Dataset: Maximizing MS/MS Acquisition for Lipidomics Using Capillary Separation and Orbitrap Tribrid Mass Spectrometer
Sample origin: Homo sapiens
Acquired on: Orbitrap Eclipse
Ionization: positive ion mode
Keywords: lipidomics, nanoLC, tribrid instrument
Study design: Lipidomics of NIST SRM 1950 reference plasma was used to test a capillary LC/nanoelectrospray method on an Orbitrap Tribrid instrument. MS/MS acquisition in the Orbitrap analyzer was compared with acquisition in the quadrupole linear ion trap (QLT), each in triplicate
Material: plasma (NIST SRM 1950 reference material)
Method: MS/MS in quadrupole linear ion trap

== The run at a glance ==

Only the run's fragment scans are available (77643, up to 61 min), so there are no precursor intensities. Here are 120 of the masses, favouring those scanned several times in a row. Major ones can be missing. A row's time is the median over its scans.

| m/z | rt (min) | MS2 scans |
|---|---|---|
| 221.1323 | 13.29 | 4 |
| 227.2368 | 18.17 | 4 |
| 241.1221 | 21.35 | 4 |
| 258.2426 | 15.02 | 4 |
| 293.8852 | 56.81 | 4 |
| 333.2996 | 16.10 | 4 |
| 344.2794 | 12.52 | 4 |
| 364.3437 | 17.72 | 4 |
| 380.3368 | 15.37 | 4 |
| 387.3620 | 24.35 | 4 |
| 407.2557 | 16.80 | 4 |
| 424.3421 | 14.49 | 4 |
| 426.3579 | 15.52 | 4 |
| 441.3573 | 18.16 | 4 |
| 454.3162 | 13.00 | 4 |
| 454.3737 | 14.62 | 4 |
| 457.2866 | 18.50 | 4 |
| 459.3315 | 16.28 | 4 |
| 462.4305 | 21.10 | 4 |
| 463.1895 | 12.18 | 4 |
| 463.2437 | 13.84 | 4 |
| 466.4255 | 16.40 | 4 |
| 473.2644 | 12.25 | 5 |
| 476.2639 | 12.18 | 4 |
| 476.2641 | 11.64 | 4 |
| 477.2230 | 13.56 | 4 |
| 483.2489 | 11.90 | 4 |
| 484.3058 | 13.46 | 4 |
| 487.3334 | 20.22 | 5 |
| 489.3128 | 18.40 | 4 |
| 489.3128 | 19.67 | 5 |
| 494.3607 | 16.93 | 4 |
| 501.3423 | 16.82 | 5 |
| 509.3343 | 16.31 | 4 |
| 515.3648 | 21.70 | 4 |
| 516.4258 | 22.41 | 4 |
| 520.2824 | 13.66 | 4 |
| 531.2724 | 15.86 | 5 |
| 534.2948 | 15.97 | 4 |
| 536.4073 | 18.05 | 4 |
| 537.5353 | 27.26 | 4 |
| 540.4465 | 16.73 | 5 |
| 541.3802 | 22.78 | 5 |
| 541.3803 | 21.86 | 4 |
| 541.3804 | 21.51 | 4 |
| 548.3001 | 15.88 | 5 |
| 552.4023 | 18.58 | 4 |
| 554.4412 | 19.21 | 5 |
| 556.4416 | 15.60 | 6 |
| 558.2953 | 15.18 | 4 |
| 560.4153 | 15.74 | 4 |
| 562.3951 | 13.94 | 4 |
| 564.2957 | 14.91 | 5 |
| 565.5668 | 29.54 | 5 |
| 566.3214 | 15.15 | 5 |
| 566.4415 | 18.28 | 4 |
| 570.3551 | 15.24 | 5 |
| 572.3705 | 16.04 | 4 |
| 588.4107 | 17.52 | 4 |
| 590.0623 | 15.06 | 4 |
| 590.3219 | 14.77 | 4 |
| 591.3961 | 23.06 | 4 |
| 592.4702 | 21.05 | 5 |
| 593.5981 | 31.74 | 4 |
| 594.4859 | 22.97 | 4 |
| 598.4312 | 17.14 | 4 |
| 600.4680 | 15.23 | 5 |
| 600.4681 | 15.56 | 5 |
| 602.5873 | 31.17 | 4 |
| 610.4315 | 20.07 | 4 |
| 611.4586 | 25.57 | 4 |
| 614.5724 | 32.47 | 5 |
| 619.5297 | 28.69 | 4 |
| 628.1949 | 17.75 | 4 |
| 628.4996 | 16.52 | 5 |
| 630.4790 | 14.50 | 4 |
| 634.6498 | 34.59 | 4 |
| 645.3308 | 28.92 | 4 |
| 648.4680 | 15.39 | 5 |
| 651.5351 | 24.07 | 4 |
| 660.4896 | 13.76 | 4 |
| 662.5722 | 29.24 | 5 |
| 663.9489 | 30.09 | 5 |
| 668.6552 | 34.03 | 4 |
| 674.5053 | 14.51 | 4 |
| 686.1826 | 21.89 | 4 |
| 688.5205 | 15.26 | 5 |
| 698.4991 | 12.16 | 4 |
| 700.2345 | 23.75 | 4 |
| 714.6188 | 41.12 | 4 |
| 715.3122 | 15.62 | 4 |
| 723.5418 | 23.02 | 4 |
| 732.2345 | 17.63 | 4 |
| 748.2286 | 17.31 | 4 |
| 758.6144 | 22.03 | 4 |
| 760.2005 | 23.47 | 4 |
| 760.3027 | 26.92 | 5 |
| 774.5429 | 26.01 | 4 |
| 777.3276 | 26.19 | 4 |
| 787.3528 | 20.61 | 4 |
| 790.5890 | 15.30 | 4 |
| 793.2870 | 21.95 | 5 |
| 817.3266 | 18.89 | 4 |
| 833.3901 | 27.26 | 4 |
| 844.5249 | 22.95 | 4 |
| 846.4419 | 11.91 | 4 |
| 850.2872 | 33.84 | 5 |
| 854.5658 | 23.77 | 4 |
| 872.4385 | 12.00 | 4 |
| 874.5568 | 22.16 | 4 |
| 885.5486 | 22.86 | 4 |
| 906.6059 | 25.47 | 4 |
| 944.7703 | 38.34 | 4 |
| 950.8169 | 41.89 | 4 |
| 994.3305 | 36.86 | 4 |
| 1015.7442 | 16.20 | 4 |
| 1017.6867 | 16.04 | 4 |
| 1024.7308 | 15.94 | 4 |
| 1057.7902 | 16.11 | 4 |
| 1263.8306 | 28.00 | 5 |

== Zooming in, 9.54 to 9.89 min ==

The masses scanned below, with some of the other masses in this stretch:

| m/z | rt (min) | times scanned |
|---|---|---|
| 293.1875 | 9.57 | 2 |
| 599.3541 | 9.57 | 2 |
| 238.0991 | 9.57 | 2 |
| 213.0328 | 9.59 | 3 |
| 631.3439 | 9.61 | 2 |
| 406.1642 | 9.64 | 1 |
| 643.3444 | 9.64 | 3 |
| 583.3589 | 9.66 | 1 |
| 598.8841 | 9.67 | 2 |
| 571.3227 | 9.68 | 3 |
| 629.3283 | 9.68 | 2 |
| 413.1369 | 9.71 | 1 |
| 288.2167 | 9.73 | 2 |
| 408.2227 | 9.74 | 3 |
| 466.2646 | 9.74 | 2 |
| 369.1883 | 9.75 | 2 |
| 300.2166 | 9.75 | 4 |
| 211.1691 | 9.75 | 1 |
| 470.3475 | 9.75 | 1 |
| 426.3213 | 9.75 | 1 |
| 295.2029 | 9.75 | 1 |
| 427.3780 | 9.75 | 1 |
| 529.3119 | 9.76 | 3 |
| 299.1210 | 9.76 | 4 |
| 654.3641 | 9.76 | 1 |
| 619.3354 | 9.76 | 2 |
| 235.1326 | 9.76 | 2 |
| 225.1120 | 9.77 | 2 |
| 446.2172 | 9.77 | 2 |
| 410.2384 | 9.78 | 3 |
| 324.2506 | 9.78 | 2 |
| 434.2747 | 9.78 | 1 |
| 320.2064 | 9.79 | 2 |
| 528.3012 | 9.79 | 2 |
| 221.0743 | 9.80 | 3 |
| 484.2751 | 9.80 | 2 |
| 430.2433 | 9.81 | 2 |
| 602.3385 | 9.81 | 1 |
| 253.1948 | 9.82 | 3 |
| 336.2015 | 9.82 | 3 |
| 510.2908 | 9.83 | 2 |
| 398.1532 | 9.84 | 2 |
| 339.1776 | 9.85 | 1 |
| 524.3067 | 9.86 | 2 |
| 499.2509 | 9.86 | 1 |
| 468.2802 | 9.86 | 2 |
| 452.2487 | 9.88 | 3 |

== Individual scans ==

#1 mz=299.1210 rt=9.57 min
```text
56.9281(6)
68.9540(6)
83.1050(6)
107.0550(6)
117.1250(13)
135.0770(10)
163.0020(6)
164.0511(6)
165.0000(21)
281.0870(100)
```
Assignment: C17H19N2OS+; most likely C17H18N2OS as [M+H]+. No structure assigned. A better scan would help confirm this.
Annotated peaks: 281.0870 C17H15NOS+•
Possible structures for C17H18N2OS [M+H]+ (probability): Cc1ccc2nc(SCC(C)(O)c3ccccc3)[nH]c2c1 (21%); not listed (79%)

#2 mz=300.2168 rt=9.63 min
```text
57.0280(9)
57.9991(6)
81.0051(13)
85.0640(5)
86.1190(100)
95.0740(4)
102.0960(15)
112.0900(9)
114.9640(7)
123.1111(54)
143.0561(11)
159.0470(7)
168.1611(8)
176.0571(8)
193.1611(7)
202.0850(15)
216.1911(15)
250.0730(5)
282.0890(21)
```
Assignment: Ion formula probably C16H30NO4+. A better scan would help confirm this. Some main peaks are unassigned, so the spectrum may be mixed.

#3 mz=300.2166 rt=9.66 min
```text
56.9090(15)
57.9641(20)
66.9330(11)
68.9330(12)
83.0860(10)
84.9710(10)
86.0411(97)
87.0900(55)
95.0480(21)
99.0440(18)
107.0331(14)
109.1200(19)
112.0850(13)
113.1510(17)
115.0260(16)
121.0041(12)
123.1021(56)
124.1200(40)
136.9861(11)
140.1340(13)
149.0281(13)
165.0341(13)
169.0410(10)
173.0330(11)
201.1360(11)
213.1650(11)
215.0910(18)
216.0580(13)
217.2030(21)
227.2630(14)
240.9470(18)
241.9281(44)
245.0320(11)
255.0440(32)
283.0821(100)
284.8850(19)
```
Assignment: Ion formula probably C16H30NO4+. A better scan would help confirm this. Some main peaks are unassigned, so the spectrum may be mixed.

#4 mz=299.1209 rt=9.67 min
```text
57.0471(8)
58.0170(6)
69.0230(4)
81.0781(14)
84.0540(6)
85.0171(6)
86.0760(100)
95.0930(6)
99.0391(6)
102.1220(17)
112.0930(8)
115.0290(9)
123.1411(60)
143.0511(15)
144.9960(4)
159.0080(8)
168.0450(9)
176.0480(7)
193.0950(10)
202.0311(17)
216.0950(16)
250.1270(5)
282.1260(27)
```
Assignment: Ion formula C17H19N2OS+; adduct and structure open. A better scan would help confirm this. Some main peaks are unassigned, so the spectrum may be mixed.

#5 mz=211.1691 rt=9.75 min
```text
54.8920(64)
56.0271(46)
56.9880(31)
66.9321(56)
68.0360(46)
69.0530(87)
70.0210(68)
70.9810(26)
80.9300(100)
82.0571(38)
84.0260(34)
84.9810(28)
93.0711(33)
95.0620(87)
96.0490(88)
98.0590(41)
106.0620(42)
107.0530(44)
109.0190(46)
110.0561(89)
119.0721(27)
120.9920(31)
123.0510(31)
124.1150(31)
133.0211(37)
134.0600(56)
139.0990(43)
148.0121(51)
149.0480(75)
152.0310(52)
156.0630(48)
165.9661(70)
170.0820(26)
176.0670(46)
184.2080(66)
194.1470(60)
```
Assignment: Ion formula probably C13H23O2+. This ion alone may not settle the call. Some main peaks are unassigned, so the spectrum may be mixed.

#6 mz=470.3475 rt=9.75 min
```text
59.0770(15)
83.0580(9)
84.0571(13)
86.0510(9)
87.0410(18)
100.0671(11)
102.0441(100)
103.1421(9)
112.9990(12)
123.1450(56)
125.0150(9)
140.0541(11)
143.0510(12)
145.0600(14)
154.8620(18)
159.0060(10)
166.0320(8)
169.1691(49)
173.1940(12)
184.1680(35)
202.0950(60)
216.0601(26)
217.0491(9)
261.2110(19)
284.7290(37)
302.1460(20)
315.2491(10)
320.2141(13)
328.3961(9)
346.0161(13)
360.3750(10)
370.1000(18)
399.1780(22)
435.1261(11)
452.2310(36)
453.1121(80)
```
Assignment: Unassigned.

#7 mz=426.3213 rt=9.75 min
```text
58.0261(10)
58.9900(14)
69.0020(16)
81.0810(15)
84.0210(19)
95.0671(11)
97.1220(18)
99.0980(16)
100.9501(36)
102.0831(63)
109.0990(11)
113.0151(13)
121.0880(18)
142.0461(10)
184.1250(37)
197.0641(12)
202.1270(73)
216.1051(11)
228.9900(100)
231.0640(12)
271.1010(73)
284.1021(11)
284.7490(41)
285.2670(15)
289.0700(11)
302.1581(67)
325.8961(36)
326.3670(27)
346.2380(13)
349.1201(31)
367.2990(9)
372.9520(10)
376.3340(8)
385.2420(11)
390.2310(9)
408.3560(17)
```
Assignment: Ion formula probably C24H44NO5+. A better scan would help confirm this. Some main peaks are unassigned, so the spectrum may be mixed.

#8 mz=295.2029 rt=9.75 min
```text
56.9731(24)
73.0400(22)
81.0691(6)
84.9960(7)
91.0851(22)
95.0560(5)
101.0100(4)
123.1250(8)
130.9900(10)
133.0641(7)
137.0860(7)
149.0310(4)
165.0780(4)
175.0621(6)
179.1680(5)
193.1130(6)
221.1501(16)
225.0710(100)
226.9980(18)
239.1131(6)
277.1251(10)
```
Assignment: Unassigned.

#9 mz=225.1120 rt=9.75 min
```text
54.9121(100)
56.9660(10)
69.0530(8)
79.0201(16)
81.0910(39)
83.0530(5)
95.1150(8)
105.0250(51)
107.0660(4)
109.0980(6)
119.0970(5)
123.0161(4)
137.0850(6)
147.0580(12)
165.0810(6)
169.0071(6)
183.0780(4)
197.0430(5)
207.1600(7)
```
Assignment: Ion formula C12H17O4+; adduct and structure open. A better scan would help confirm this.

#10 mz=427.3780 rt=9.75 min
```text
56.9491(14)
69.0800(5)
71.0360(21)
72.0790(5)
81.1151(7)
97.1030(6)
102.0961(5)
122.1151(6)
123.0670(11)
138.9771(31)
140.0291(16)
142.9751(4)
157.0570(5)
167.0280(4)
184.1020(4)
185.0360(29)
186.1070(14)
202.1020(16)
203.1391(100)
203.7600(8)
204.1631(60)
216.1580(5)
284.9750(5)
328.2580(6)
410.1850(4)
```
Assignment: Ion formula C26H51O4+; adduct and structure open. A better scan would help confirm this. Some main peaks are unassigned, so the spectrum may be mixed.

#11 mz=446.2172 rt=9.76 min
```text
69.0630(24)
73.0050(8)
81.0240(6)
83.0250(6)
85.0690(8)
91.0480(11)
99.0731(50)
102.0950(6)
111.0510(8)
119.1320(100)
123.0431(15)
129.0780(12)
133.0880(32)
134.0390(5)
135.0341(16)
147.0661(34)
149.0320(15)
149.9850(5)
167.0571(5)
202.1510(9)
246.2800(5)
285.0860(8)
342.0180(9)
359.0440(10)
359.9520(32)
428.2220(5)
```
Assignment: Ion formula probably C24H32NO7+. A better scan would help confirm this. Some main peaks are unassigned, so the spectrum may be mixed.

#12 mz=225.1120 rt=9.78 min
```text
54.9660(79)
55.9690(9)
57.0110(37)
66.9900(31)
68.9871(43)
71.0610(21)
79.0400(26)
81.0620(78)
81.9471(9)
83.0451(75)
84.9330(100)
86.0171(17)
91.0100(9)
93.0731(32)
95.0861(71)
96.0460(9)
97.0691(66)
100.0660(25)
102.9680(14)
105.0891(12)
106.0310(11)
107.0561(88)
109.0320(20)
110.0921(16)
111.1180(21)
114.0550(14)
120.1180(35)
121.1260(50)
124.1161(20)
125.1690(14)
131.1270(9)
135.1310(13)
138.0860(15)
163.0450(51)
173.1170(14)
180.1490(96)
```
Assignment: Ion formula C12H17O4+; adduct and structure open. A better scan would help confirm this. Some main peaks are unassigned, so the spectrum may be mixed.

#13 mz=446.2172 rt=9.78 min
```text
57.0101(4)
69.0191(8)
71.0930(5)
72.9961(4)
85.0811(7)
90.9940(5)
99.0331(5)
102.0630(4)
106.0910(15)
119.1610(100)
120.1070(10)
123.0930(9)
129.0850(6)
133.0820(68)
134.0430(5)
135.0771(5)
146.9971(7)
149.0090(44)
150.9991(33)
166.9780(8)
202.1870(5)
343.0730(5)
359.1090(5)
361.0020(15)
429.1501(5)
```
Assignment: Ion formula probably C24H32NO7+. A better scan would help confirm this. Some main peaks are unassigned, so the spectrum may be mixed.

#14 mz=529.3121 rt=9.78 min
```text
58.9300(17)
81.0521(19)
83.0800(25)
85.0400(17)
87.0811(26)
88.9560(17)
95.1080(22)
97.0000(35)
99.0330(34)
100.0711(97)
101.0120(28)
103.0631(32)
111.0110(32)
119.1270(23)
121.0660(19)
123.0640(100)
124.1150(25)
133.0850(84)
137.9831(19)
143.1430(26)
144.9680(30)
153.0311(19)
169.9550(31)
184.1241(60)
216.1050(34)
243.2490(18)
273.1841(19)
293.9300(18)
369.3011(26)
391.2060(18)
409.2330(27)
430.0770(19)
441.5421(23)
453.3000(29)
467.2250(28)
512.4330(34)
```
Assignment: Not annotated.

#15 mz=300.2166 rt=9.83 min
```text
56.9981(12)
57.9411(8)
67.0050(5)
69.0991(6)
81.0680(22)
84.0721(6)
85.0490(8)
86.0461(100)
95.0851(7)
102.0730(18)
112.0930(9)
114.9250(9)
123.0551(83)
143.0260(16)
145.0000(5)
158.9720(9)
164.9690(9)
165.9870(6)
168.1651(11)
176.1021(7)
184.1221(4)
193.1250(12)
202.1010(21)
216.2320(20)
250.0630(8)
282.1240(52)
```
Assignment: Ion formula probably C16H30NO4+. A better scan would help confirm this. Some main peaks are unassigned, so the spectrum may be mixed.

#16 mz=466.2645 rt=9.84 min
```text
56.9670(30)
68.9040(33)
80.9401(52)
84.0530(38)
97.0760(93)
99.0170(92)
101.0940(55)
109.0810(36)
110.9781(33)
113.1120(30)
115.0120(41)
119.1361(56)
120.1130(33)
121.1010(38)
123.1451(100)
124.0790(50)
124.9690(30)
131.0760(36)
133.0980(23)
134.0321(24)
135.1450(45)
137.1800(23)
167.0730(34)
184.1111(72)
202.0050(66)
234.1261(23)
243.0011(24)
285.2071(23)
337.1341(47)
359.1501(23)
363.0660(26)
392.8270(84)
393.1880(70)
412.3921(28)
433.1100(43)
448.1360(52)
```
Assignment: No annotation.

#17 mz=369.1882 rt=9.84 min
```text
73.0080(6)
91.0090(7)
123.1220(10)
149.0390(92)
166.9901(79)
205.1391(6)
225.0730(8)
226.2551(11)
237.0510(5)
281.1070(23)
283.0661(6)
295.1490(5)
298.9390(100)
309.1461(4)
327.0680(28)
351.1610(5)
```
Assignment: Reads as siloxane background ion. A better scan would help confirm this.

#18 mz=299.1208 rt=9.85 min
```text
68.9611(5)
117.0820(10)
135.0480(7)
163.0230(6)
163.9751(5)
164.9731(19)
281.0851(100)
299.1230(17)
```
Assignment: C17H19N2OS+; most likely C17H18N2OS as [M+H]+. No structure assigned. A better scan would help confirm this.
Annotated peaks: 299.1230 precursor; 281.0851 C17H15NOS+•
Possible structures for C17H18N2OS [M+H]+ (probability): Cc1ccc2nc(SCC(C)(O)c3ccccc3)[nH]c2c1 (19%); not listed (81%)

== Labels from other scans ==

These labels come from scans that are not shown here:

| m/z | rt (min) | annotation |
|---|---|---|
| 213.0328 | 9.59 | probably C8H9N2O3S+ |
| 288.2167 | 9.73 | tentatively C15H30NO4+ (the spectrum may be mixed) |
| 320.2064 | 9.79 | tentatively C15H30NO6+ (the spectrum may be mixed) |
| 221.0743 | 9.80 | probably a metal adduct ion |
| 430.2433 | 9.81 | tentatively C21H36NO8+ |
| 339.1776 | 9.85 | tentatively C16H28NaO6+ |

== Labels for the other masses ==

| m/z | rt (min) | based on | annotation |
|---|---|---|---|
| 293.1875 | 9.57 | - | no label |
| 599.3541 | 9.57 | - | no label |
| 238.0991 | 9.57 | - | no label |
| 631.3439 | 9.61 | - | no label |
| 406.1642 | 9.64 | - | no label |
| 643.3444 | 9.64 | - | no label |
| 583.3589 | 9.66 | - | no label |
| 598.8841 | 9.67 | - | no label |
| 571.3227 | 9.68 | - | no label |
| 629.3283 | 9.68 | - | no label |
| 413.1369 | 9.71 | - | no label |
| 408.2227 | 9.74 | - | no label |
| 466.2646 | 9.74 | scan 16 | no label |
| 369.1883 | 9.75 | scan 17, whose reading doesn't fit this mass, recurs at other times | no label (perhaps background, or a peak's tail) |
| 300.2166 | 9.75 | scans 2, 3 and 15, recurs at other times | tentatively C16H30NO4+ (the spectrum may be mixed) (perhaps background, or a peak's tail) |
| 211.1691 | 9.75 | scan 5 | tentatively C13H23O2+ (the spectrum may be mixed) |
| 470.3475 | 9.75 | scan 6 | no label |
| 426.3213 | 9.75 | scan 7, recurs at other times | tentatively C24H44NO5+ (the spectrum may be mixed) (perhaps background, or a peak's tail) |
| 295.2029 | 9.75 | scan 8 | no label |
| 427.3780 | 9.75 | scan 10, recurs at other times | probably C26H51O4+ (the spectrum may be mixed) (perhaps background, or a peak's tail) |
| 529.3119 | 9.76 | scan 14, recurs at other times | no label (perhaps background, or a peak's tail) |
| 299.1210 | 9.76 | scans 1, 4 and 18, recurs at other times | probably C17H18N2OS [M+H]+ (perhaps background, or a peak's tail) |
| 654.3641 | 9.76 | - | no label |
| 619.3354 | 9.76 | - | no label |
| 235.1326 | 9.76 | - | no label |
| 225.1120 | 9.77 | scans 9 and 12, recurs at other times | probably C12H17O4+ (perhaps background, or a peak's tail) |
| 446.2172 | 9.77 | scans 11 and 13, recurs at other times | tentatively C24H32NO7+ (the spectrum may be mixed) (perhaps background, or a peak's tail) |
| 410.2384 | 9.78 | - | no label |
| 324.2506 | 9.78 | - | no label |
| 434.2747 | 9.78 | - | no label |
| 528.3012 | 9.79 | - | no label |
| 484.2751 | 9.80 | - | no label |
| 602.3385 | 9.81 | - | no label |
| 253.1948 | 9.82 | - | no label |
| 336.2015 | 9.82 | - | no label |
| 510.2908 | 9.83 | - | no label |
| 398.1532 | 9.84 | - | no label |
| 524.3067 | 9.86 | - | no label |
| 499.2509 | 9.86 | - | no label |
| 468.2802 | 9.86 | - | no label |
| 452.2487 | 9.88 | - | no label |